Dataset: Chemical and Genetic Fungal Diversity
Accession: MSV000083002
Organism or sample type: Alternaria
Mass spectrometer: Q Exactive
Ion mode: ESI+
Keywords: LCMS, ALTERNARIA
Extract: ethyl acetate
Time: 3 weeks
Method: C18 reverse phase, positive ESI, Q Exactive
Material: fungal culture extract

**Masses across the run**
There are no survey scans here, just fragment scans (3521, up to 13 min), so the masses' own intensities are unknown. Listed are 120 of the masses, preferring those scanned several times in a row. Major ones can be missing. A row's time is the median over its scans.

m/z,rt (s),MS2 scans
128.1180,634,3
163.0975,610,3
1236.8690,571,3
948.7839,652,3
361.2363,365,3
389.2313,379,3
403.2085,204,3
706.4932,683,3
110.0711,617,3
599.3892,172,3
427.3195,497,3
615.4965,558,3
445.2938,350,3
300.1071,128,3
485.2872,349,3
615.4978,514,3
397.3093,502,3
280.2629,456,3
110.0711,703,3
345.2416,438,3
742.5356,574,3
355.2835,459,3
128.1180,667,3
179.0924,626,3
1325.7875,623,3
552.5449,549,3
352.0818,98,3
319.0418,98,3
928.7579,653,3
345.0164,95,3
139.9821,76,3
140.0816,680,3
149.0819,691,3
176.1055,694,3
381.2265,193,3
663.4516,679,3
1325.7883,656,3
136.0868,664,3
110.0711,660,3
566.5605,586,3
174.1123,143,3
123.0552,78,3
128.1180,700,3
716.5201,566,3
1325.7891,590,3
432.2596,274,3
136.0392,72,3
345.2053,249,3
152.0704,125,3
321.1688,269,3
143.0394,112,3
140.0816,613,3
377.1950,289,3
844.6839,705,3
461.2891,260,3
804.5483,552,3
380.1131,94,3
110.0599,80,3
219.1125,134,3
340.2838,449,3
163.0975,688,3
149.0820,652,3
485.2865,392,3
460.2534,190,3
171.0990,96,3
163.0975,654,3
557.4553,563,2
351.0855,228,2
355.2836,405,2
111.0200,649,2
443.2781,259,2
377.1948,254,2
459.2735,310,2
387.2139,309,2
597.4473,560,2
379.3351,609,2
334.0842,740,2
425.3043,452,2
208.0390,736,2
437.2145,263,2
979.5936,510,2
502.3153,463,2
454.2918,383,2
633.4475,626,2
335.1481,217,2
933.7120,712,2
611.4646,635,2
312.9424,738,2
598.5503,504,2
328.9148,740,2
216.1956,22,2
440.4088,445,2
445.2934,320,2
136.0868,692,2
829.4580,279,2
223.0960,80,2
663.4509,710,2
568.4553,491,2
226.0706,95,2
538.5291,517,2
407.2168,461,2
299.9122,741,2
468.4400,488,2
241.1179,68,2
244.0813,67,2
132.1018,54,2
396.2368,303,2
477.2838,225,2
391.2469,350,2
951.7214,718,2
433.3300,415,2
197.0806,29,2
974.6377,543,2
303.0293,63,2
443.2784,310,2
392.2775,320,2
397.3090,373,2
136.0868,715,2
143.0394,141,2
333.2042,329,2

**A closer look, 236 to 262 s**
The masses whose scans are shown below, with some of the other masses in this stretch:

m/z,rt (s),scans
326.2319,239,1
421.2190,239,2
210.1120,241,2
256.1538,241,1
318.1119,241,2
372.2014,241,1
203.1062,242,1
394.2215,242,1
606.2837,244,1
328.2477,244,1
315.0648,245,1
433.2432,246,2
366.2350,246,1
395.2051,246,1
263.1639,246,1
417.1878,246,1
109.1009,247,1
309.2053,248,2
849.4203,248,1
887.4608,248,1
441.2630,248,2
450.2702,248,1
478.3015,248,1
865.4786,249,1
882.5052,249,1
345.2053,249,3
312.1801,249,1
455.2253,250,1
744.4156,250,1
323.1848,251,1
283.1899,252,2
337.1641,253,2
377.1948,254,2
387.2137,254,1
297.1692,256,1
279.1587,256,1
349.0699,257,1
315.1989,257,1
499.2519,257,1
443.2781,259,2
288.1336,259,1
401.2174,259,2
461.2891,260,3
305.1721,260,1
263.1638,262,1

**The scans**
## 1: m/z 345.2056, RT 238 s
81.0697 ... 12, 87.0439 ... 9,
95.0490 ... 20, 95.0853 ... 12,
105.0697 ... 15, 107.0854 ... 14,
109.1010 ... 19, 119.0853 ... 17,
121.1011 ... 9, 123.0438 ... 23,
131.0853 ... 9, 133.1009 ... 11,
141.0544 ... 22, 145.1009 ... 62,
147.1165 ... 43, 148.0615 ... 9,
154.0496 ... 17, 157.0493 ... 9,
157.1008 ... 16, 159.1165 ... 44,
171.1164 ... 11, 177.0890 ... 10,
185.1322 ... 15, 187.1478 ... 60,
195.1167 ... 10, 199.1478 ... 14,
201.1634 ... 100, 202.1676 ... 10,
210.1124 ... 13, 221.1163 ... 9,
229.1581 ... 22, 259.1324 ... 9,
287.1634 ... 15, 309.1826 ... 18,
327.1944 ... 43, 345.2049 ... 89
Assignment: Ion formula C21H29O4+; adduct and structure open. (p = 1.00).
Peaks:
  81.0697 = C6H9+
  87.0439 = C4H7O2+
  95.0490 = C6H7O+
  95.0853 = C7H11+
  105.0697 = C8H9+
  107.0854 = C8H11+
  109.1010 = C8H13+
  119.0853 = C9H11+
  123.0438 = C7H7O2+
  131.0853 = C10H11+
  133.1009 = C10H13+
  141.0544 = C7H9O3+
  145.1009 = C11H13+
  147.1165 = C11H15+ (C10H14O4 lost)
  157.0493 = C7H9O4+ (C14H20 lost)
  157.1008 = C12H13+ (C9H16O4 lost)
  159.1165 = C12H15+ (C9H14O4 lost)
  171.1164 = C13H15+ (C8H14O4 lost)
  185.1322 = C14H17+ (C7H12O4 lost)
  187.1478 = C14H19+ (C7H10O4 lost)
  195.1167 = C15H15+ (C6H14O4 lost)
  199.1478 = C15H19+ (C6H10O4 lost)
  201.1634 = C15H21+ (C6H8O4 lost)
  221.1163 = C13H17O3+ (C8H12O lost)
  229.1581 = C16H21O+ (C5H8O3 lost)
  259.1324 = C16H19O3+ (C5H10O lost)
  287.1634 = C18H23O3+ (C3H6O lost)
  327.1944 = C21H27O3+ (H2O lost)
  345.2049 = C21H29O4+ (precursor)

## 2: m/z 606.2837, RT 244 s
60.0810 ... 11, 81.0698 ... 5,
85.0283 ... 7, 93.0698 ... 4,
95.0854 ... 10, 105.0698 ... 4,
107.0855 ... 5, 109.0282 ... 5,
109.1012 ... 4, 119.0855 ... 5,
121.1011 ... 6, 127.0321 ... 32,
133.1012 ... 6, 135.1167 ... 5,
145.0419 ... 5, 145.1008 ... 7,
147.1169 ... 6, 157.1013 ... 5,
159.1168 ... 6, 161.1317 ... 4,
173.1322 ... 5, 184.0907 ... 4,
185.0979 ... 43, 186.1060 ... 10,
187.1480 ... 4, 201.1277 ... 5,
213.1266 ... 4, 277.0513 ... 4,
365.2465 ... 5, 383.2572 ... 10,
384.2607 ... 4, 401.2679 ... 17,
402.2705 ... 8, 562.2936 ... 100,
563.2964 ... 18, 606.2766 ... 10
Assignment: Formula candidates: C30H44N3O8S+ 0.13. Precursor loses CO2 to 562.2936. By mass alone: 173.1322 C13H17+, 159.1168 C12H15+, 147.1169 C11H15+, 145.1008 C11H13+, 133.1012 C10H13+, 119.0855 C9H11+, 109.0282 C6H5O2+, 107.0855 C8H11+, 95.0854 C7H11+, 85.0283 C4H5O2+, 81.0698 C6H9+, 60.0810 C3H10N+.

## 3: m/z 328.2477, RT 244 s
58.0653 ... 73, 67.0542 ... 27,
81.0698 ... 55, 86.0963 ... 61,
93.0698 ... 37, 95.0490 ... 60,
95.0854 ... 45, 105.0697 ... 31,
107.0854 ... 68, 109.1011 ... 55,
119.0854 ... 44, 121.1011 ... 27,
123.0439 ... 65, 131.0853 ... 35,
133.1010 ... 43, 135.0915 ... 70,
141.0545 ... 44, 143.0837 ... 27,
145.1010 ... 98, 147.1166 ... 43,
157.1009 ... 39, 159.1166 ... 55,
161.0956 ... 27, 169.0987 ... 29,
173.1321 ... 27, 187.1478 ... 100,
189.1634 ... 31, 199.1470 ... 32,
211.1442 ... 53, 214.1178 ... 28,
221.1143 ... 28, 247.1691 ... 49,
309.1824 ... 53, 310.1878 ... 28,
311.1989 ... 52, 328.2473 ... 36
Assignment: Ion formula probably C18H34NO4+. (p = 0.73).
Peaks:
  67.0542 = C5H7+
  81.0698 = C6H9+
  93.0698 = C7H9+
  95.0490 = C6H7O+
  95.0854 = C7H11+
  105.0697 = C8H9+
  107.0854 = C8H11+
  109.1011 = C8H13+
  119.0854 = C9H11+
  123.0439 = C7H7O2+
  131.0853 = C10H11+
  133.1010 = C10H13+
  141.0545 = C7H9O3+ (C11H25NO lost)
  145.1010 = C11H13+
  147.1166 = C11H15+
  157.1009 = C12H13+
  159.1166 = C12H15+
  161.0956 = C11H13O+
  173.1321 = C13H17+
  199.1470 = C15H19+
  247.1691 = C16H23O2+
  328.2473 = C18H34NO4+ (precursor)

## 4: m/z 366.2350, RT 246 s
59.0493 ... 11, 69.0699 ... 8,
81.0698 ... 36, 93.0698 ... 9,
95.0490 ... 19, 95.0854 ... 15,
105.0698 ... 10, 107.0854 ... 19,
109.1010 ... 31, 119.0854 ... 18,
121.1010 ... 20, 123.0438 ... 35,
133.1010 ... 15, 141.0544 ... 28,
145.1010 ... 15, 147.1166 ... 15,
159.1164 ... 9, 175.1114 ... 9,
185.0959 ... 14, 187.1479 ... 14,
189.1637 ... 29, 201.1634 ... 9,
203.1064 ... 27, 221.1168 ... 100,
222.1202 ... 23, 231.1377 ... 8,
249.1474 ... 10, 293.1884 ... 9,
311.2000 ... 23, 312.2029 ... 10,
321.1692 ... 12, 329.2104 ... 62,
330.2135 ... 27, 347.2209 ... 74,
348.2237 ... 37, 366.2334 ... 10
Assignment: Ion C21H33O5+, likely [M+H]+ of C21H32O5; structure open. The selected precursor is its M+1 isotope peak. (p = 0.78)

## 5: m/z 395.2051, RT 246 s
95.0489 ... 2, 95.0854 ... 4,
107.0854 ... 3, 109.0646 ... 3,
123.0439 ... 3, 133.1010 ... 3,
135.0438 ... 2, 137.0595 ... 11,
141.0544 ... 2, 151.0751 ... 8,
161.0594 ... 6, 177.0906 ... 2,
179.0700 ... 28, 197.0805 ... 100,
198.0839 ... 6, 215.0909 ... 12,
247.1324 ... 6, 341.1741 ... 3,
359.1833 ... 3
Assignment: Ion formula probably C21H31O7+. This scan alone may not settle the call. (p = 0.71).
Ranked candidates for C21H30O7 [M+H]+:
  Emerone C, Cc1oc(=O)c2c(c1C)OC1(C)C(C2)C(C)C(C)(O)OC1C(O)C(=O)C(C)C 0.24
  not listed 0.76
Peaks:
  95.0854 = C7H11+
  137.0595 = C8H9O2+
  151.0751 = C9H11O2+
  161.0594 = C10H9O2+
  179.0700 = C10H11O3+
  197.0805 = C10H13O4+ (C11H18O3 lost)
  215.0909 = C10H15O5+ (C11H16O2 lost)
  247.1324 = C15H19O3+ (C6H12O4 lost)

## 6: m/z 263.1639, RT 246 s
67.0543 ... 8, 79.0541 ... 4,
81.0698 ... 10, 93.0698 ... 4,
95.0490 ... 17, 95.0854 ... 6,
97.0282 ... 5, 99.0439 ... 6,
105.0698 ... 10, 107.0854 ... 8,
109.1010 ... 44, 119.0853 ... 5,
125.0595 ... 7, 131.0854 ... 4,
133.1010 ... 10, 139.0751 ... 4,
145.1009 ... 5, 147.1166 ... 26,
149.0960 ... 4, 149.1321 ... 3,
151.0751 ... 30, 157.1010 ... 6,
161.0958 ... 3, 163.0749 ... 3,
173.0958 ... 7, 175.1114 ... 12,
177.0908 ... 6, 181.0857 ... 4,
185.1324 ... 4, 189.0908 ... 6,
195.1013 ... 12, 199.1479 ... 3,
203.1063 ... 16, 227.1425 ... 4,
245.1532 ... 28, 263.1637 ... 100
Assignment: Ion formula C16H23O3+; adduct and structure open. (p = 1.00).
Peaks:
  67.0543 = C5H7+ (C11H16O3 lost)
  79.0541 = C6H7+ (C10H16O3 lost)
  81.0698 = C6H9+ (C10H14O3 lost)
  93.0698 = C7H9+ (C9H14O3 lost)
  95.0490 = C6H7O+ (C10H16O2 lost)
  95.0854 = C7H11+ (C9H12O3 lost)
  97.0282 = C5H5O2+ (C11H18O lost)
  99.0439 = C5H7O2+ (C11H16O lost)
  105.0698 = C8H9+ (C8H14O3 lost)
  107.0854 = C8H11+ (C8H12O3 lost)
  109.1010 = C8H13+ (C8H10O3 lost)
  119.0853 = C9H11+ (C7H12O3 lost)
  125.0595 = C7H9O2+ (C9H14O lost)
  131.0854 = C10H11+ (C6H12O3 lost)
  133.1010 = C10H13+ (C6H10O3 lost)
  139.0751 = C8H11O2+ (C8H12O lost)
  145.1009 = C11H13+ (C5H10O3 lost)
  147.1166 = C11H15+ (C5H8O3 lost)
  149.0960 = C10H13O+ (C6H10O2 lost)
  149.1321 = C11H17+ (C5H6O3 lost)
  151.0751 = C9H11O2+ (C7H12O lost)
  157.1010 = C12H13+ (C4H10O3 lost)
  161.0958 = C11H13O+ (C5H10O2 lost)
  163.0749 = C10H11O2+ (C6H12O lost)
  173.0958 = C12H13O+ (C4H10O2 lost)
  175.1114 = C12H15O+ (C4H8O2 lost)
  177.0908 = C11H13O2+ (C5H10O lost)
  181.0857 = C10H13O3+ (C6H10 lost)
  185.1324 = C14H17+ (C2H6O3 lost)
  189.0908 = C12H13O2+ (C4H10O lost)
  195.1013 = C11H15O3+ (C5H8 lost)
  199.1479 = C15H19+ (CH2O2 + H2O lost)
  203.1063 = C13H15O2+ (C3H8O lost)
  227.1425 = C16H19O+ (2 H2O lost)
  245.1532 = C16H21O2+ (H2O lost)
  263.1637 = C16H23O3+ (precursor)

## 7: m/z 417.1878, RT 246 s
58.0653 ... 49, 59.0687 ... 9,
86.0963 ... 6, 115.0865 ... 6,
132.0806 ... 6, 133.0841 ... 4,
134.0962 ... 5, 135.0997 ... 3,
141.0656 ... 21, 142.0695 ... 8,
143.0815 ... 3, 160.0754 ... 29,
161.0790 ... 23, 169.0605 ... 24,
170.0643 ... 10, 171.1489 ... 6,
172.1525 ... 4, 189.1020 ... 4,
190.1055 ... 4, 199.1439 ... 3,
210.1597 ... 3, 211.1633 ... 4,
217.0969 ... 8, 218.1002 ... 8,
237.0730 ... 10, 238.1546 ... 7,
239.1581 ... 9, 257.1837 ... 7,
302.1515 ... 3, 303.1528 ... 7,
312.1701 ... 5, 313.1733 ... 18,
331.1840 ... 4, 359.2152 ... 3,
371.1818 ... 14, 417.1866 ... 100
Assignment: Formula candidates: C19H25N6O5+ 0.45. Precursor loses CH2O2 to 371.1818. By mass alone: 171.1489 C9H19N2O+, 169.0605 C7H9N2O3+, 143.0815 C6H11N2O2+, 141.0656 C6H9N2O2+, 134.0962 C9H12N+, 132.0806 C9H10N+, 115.0865 C5H11N2O+, 86.0963 C5H12N+, 58.0653 C3H8N+.

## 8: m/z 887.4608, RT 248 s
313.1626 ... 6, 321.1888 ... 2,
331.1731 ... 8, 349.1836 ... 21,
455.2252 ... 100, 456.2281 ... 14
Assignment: Tentatively CC(C)CC1NC(=O)C(C)N(C)C(=O)CNC(=O)C(C(O)c2ccccc2)N(C)C1=O or a related isomer (C22H32N4O5, [2M+Na]+). Another ion of the same compound would help confirm this. (p = 0.51)

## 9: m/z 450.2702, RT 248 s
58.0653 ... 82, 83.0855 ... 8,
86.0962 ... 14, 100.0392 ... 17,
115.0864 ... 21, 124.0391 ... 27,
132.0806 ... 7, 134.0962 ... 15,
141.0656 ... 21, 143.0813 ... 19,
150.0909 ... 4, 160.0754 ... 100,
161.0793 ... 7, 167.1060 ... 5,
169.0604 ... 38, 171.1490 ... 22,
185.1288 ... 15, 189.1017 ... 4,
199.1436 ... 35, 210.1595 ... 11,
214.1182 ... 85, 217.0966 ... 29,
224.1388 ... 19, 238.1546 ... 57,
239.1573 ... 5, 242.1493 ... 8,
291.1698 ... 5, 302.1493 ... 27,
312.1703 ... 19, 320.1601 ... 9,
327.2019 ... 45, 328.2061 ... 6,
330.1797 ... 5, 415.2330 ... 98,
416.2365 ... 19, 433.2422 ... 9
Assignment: Comes out with scan 8, and the two masses fit one molecule, C22H32N4O5, as [2M+Na]+ there and [M+NH4]+ here. Tentatively CC(C)CC1NC(=O)C(C)N(C)C(=O)CNC(=O)C(C(O)c2ccccc2)N(C)C1=O or a related isomer (C22H32N4O5, [M+NH4]+). (p = 0.51).
Ranked candidates for C22H32N4O5 [M+NH4]+:
  CC(C)CC1NC(=O)C(C)N(C)C(=O)CNC(=O)C(C(O)c2ccccc2)N(C)C1=O 0.35
  not listed 0.65
Peaks:
  58.0653 = C3H8N+
  83.0855 = C6H11+
  86.0962 = C5H12N+
  100.0392 = C4H6NO2+
  115.0864 = C5H11N2O+
  124.0391 = C6H6NO2+
  132.0806 = C9H10N+
  134.0962 = C9H12N+
  141.0656 = C6H9N2O2+
  143.0813 = C6H11N2O2+
  150.0909 = C9H12NO+
  160.0754 = C10H10NO+
  167.1060 = C10H15O2+
  169.0604 = C7H9N2O3+
  171.1490 = C9H19N2O+
  185.1288 = C9H17N2O2+
  189.1017 = C11H13N2O+
  199.1436 = C10H19N2O2+
  210.1595 = C11H20N3O+
  214.1182 = C9H16N3O3+
  217.0966 = C12H13N2O2+
  224.1388 = C11H18N3O2+
  238.1546 = C12H20N3O2+
  242.1493 = C11H20N3O3+
  291.1698 = C16H23N2O3+ (C6H13N3O2 lost)
  302.1493 = C16H20N3O3+ (C6H16N2O2 lost)
  320.1601 = C16H22N3O4+ (C6H14N2O lost)
  327.2019 = C15H27N4O4+ (C7H9NO lost)
  330.1797 = C18H24N3O3+ (C4H12N2O2 lost)
  415.2330 = C22H31N4O4+ (H2O + NH3 lost)
  433.2422 = C22H33N4O5+ (NH3 lost)

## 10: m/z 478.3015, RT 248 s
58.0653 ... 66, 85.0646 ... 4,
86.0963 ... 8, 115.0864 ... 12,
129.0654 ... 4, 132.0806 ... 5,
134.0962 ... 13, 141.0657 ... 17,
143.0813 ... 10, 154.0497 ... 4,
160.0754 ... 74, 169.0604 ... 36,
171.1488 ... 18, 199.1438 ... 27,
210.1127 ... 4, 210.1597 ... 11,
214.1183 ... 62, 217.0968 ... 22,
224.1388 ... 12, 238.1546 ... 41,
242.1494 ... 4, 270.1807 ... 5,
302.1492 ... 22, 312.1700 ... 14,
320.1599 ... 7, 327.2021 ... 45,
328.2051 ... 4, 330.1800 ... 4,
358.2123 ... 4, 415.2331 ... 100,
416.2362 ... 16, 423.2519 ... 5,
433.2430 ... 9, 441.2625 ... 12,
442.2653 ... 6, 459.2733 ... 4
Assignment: Formula candidates: C24H40N5O5+ 0.22. By mass alone: 171.1488 C9H19N2O+, 169.0604 C7H9N2O3+, 143.0813 C6H11N2O2+, 141.0657 C6H9N2O2+, 134.0962 C9H12N+, 132.0806 C9H10N+, 115.0864 C5H11N2O+, 86.0963 C5H12N+, 58.0653 C3H8N+.

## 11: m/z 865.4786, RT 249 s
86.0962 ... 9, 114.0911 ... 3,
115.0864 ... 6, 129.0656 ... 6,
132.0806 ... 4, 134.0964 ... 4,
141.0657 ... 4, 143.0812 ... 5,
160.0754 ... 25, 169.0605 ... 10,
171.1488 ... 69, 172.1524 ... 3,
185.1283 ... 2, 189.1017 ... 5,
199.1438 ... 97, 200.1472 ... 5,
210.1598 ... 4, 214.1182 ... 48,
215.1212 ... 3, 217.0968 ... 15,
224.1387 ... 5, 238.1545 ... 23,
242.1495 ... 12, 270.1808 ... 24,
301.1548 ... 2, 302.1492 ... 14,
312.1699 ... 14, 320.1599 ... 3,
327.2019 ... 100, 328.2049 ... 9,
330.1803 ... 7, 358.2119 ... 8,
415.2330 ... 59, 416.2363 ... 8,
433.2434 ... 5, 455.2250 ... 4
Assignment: Comes out with scan 8, and the two masses fit one molecule, C22H32N4O5, as [2M+Na]+ there and [2M+H]+ here. That would make the ion C44H65N8O10+.
Peaks:
  86.0962 = C5H12N+
  115.0864 = C5H11N2O+
  129.0656 = C5H9N2O2+
  141.0657 = C6H9N2O2+
  143.0812 = C6H11N2O2+
  160.0754 = C10H10NO+
  169.0605 = C7H9N2O3+
  171.1488 = C9H19N2O+
  189.1017 = C11H13N2O+
  199.1438 = C10H19N2O2+
  210.1598 = C11H20N3O+
  214.1182 = C9H16N3O3+
  217.0968 = C12H13N2O2+
  224.1387 = C11H18N3O2+
  238.1545 = C12H20N3O2+
  242.1495 = C11H20N3O3+
  270.1808 = C13H24N3O3+
  302.1492 = C16H20N3O3+
  312.1699 = C18H22N3O2+
  330.1803 = C18H24N3O3+
  358.2119 = C20H28N3O3+

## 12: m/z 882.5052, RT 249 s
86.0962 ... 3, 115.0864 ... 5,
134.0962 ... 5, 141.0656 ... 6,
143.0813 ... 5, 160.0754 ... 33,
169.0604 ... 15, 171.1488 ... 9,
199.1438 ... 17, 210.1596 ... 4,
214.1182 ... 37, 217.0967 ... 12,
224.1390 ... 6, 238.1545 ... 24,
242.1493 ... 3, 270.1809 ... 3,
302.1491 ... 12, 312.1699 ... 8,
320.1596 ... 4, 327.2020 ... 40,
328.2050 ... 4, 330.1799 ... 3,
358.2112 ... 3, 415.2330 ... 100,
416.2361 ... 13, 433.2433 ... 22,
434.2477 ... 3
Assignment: Comes out with scan 8, and together they fit one molecule, C22H32N4O5, as [2M+Na]+ there and [2M+NH4]+ here. Tentatively CC(C)CC1NC(=O)C(C)N(C)C(=O)CNC(=O)C(C(O)c2ccccc2)N(C)C1=O or a related isomer (C22H32N4O5, [2M+NH4]+). Another ion of the same compound would help confirm this. (p = 0.50).
Peaks:
  115.0864 = C5H11N2O+
  134.0962 = C9H12N+
  141.0656 = C6H9N2O2+
  143.0813 = C6H11N2O2+
  160.0754 = C10H10NO+
  169.0604 = C7H9N2O3+
  171.1488 = C9H19N2O+
  199.1438 = C10H19N2O2+
  210.1596 = C11H20N3O+
  214.1182 = C9H16N3O3+
  217.0967 = C12H13N2O2+
  224.1390 = C11H18N3O2+
  238.1545 = C12H20N3O2+
  302.1491 = C16H20N3O3+
  312.1699 = C18H22N3O2+

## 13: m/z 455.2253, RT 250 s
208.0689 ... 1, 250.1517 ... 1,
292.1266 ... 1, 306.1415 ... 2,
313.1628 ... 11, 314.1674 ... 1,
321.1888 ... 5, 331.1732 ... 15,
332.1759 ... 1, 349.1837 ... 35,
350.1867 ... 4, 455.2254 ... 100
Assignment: Comes out with scan 8, and the two masses fit one molecule, C22H32N4O5, as [2M+Na]+ there and [M+Na]+ here. Tentatively CC(C)CC1NC(=O)C(C)N(C)C(=O)CNC(=O)C(C(O)c2ccccc2)N(C)C1=O or a related isomer (C22H32N4O5, [M+Na]+). (p = 0.52).
Peaks:
  306.1415 = C13H21N3NaO4+ (C9H11NO lost)
  313.1628 = C15H22N4NaO2+ (C7H10O3 lost)
  321.1888 = C14H26N4NaO3+ (C8H6O2 lost)
  331.1732 = C15H24N4NaO3+ (C7H8O2 lost)
  349.1837 = C15H26N4NaO4+ (C7H6O lost)
  455.2254 = C22H32N4NaO5+ (precursor)

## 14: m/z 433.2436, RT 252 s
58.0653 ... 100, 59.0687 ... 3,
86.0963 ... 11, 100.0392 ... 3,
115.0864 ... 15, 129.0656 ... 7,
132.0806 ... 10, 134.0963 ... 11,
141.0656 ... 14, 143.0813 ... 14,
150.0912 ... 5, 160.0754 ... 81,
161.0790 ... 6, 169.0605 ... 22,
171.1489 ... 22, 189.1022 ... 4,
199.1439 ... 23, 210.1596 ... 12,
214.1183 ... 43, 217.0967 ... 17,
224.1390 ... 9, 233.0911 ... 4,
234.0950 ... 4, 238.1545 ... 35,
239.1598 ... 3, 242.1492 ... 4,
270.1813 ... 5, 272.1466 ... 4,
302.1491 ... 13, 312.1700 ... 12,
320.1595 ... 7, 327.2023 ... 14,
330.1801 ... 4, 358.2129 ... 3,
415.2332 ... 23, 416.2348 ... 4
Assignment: Comes out with scan 8, and together they fit one molecule, C22H32N4O5, as [2M+Na]+ there and [M+H]+ here. Tentatively CC(C)CC1NC(=O)C(C)N(C)C(=O)CNC(=O)C(C(O)c2ccccc2)N(C)C1=O or a related isomer (C22H32N4O5, [M+H]+). (p = 0.66). Class: Carboxylic acids and derivatives.
Peaks:
  58.0653 = C3H8N+
  86.0963 = C5H12N+
  115.0864 = C5H11N2O+
  129.0656 = C5H9N2O2+
  132.0806 = C9H10N+
  134.0963 = C9H12N+
  141.0656 = C6H9N2O2+
  143.0813 = C6H11N2O2+
  150.0912 = C9H12NO+
  160.0754 = C10H10NO+
  169.0605 = C7H9N2O3+
  171.1489 = C9H19N2O+
  199.1439 = C10H19N2O2+
  210.1596 = C11H20N3O+
  214.1183 = C9H16N3O3+
  217.0967 = C12H13N2O2+
  224.1390 = C11H18N3O2+
  238.1545 = C12H20N3O2+ (C10H13NO3 lost)
  242.1492 = C11H20N3O3+ (C11H13NO2 lost)
  270.1813 = C13H24N3O3+ (C9H9NO2 lost)
  302.1491 = C16H20N3O3+ (C6H13NO2 lost)
  312.1700 = C18H22N3O2+ (C4H11NO3 lost)
  320.1595 = C16H22N3O4+ (C6H11NO lost)
  327.2023 = C15H27N4O4+ (C7H6O lost)
  415.2332 = C22H31N4O4+ (H2O lost)

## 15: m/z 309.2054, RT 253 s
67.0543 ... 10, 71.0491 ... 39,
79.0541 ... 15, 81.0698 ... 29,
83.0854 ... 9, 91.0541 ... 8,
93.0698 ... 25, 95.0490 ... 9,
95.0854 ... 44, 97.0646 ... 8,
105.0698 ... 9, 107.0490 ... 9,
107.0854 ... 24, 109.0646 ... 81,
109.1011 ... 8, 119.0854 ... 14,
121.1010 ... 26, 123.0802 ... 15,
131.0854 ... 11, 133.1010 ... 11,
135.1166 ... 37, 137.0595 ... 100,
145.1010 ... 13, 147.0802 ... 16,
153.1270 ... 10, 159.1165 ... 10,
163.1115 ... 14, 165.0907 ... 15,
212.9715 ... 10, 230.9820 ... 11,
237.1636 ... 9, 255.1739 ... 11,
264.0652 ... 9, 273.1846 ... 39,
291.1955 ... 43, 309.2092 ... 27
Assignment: Ion formula C18H29O4+; adduct and structure open. (p = 0.99).
Peaks:
  67.0543 = C5H7+
  71.0491 = C4H7O+
  79.0541 = C6H7+
  81.0698 = C6H9+
  83.0854 = C6H11+
  91.0541 = C7H7+
  93.0698 = C7H9+
  95.0490 = C6H7O+
  95.0854 = C7H11+
  97.0646 = C6H9O+
  105.0698 = C8H9+
  107.0490 = C7H7O+
  107.0854 = C8H11+
  109.0646 = C7H9O+
  109.1011 = C8H13+
  119.0854 = C9H11+ (C9H18O4 lost)
  123.0802 = C8H11O+ (C10H18O3 lost)
  131.0854 = C10H11+ (C8H18O4 lost)
  133.1010 = C10H13+ (C8H16O4 lost)
  135.1166 = C10H15+ (C8H14O4 lost)
  137.0595 = C8H9O2+ (C10H20O2 lost)
  145.1010 = C11H13+ (C7H16O4 lost)
  147.0802 = C10H11O+ (C8H18O3 lost)
  153.1270 = C10H17O+ (C8H12O3 lost)
  159.1165 = C12H15+ (C6H14O4 lost)
  163.1115 = C11H15O+ (C7H14O3 lost)
  165.0907 = C10H13O2+ (C8H16O2 lost)
  237.1636 = C18H21+
  255.1739 = C18H23O+ (3 H2O lost)
  273.1846 = C18H25O2+ (2 H2O lost)
  291.1955 = C18H27O3+ (H2O lost)
  309.2092 = C18H29O4+ (precursor)

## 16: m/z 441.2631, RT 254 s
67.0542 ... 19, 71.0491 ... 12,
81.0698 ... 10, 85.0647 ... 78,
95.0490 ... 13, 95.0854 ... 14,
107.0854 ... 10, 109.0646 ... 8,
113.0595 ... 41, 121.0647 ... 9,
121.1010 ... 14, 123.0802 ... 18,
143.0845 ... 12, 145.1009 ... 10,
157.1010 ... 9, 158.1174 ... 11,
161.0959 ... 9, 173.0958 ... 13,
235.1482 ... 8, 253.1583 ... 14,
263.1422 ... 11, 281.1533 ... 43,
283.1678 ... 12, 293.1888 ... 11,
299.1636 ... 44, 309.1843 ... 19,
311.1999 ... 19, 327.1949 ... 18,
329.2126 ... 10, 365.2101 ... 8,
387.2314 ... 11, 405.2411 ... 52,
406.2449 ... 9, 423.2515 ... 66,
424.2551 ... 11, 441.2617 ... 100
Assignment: Ion formula C27H37O5+; adduct and structure open. (p = 1.00).
Peaks:
  67.0542 = C5H7+
  71.0491 = C4H7O+
  81.0698 = C6H9+
  85.0647 = C5H9O+
  95.0490 = C6H7O+
  95.0854 = C7H11+
  107.0854 = C8H11+
  109.0646 = C7H9O+
  113.0595 = C6H9O2+
  121.0647 = C8H9O+
  123.0802 = C8H11O+
  143.0845 = C11H11+
  145.1009 = C11H13+
  157.1010 = C12H13+
  161.0959 = C11H13O+
  173.0958 = C12H13O+
  235.1482 = C18H19+
  253.1583 = C18H21O+ (C9H16O4 lost)
  263.1422 = C19H19O+ (C8H18O4 lost)
  281.1533 = C19H21O2+ (C8H16O3 lost)
  283.1678 = C19H23O2+ (C8H14O3 lost)
  293.1888 = C21H25O+ (C6H12O4 lost)
  299.1636 = C19H23O3+ (C8H14O2 lost)
  309.1843 = C21H25O2+ (C6H12O3 lost)
  311.1999 = C21H27O2+ (C6H10O3 lost)
  327.1949 = C21H27O3+ (C6H10O2 lost)
  365.2101 = C24H29O3+ (C3H8O2 lost)
  387.2314 = C27H31O2+ (3 H2O lost)
  405.2411 = C27H33O3+ (2 H2O lost)
  423.2515 = C27H35O4+ (H2O lost)
  441.2617 = C27H37O5+ (precursor)

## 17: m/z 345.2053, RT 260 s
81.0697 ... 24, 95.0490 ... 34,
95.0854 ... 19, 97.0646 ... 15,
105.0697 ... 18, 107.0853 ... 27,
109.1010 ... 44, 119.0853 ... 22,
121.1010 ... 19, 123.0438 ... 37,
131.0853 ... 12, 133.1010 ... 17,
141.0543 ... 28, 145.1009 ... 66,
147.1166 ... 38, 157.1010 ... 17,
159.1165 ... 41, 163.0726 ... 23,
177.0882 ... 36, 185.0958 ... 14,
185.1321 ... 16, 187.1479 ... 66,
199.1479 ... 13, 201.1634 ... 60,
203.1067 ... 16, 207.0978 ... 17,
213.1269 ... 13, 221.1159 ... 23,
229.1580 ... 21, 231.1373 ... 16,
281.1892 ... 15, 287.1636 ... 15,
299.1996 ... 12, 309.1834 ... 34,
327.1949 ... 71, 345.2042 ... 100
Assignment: Ion formula C21H29O4+; adduct and structure open. (p = 1.00).
Peaks:
  81.0697 = C6H9+
  95.0490 = C6H7O+
  95.0854 = C7H11+
  97.0646 = C6H9O+
  105.0697 = C8H9+
  107.0853 = C8H11+
  109.1010 = C8H13+
  119.0853 = C9H11+
  123.0438 = C7H7O2+
  131.0853 = C10H11+
  133.1010 = C10H13+
  141.0543 = C7H9O3+
  145.1009 = C11H13+
  147.1166 = C11H15+ (C10H14O4 lost)
  157.1010 = C12H13+ (C9H16O4 lost)
  159.1165 = C12H15+ (C9H14O4 lost)
  185.0958 = C13H13O+ (C8H16O3 lost)
  185.1321 = C14H17+ (C7H12O4 lost)
  187.1479 = C14H19+ (C7H10O4 lost)
  199.1479 = C15H19+ (C6H10O4 lost)
  201.1634 = C15H21+ (C6H8O4 lost)
  203.1067 = C13H15O2+ (C8H14O2 lost)
  213.1269 = C15H17O+ (C6H12O3 lost)
  221.1159 = C13H17O3+ (C8H12O lost)
  229.1580 = C16H21O+ (C5H8O3 lost)
  231.1373 = C15H19O2+ (C6H10O2 lost)
  281.1892 = C20H25O+ (CH2O2 + H2O lost)
  287.1636 = C18H23O3+ (C3H6O lost)
  299.1996 = C20H27O2+ (CH2O2 lost)
  309.1834 = C21H25O2+ (2 H2O lost)
  327.1949 = C21H27O3+ (H2O lost)
  345.2042 = C21H29O4+ (precursor)

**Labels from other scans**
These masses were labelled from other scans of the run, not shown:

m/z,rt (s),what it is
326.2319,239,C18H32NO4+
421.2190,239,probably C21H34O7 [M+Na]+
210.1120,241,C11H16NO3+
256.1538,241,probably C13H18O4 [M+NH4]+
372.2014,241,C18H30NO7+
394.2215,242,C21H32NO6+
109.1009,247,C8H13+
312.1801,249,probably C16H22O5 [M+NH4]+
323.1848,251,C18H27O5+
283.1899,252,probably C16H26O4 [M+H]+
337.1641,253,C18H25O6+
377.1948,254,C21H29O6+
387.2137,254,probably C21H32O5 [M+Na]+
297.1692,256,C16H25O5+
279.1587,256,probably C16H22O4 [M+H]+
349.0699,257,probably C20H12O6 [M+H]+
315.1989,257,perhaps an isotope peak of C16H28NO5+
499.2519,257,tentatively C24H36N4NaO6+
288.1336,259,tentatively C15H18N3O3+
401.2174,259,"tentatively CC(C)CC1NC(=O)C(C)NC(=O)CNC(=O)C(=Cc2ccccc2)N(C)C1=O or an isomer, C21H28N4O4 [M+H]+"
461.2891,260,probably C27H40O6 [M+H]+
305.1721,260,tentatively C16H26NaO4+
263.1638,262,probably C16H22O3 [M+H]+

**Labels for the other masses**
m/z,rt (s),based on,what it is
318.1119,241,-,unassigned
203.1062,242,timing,probably [M+H-2H2O]+ of the molecule that gives 256.1538 (C13H18O4)
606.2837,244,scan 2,unassigned
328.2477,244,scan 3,tentatively C18H34NO4+
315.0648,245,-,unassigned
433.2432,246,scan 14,"tentatively CC(C)CC1NC(=O)C(C)N(C)C(=O)CNC(=O)C(C(O)c2ccccc2)N(C)C1=O or an isomer, C22H32N4O5 [M+H]+"
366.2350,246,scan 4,perhaps an isotope peak of C21H33O5+
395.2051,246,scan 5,tentatively C21H31O7+
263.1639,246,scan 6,C16H23O3+
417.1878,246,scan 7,unassigned
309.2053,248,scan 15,C18H29O4+
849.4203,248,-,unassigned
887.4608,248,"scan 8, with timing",probably [2M+Na]+ of the molecule that gives 433.2432 (C22H32N4O5)
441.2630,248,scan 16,C27H37O5+
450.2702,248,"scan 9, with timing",probably [M+NH4]+ of the molecule that gives 433.2432 (C22H32N4O5)
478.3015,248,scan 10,unassigned
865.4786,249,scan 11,tentatively C44H65N8O10+
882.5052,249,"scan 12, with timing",probably [2M+NH4]+ of the molecule that gives 433.2432 (C22H32N4O5)
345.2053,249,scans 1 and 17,C21H29O4+
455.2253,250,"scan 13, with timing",probably [M+Na]+ of the molecule that gives 433.2432 (C22H32N4O5)
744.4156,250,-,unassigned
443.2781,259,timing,probably [M+H-H2O]+ of the molecule that gives 461.2891 (C27H40O6)

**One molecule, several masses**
- At 241 s, 2 masses probably come from one molecule, C13H18O4: 256.1538 [M+NH4]+ and 203.1062 [M+H-2H2O]+.
- At 246 s, 5 masses probably come from one molecule, tentatively CC(C)CC1NC(=O)C(C)N(C)C(=O)CNC(=O)C(C(O)c2ccccc2)N(C)C1=O or an isomer (C22H32N4O5): 433.2432 [M+H]+, 455.2253 [M+Na]+, 450.2702 [M+NH4]+, 887.4608 [2M+Na]+ and 882.5052 [2M+NH4]+.
- At 260 s, 2 masses probably come from one molecule, C27H40O6: 461.2891 [M+H]+ and 443.2781 [M+H-H2O]+.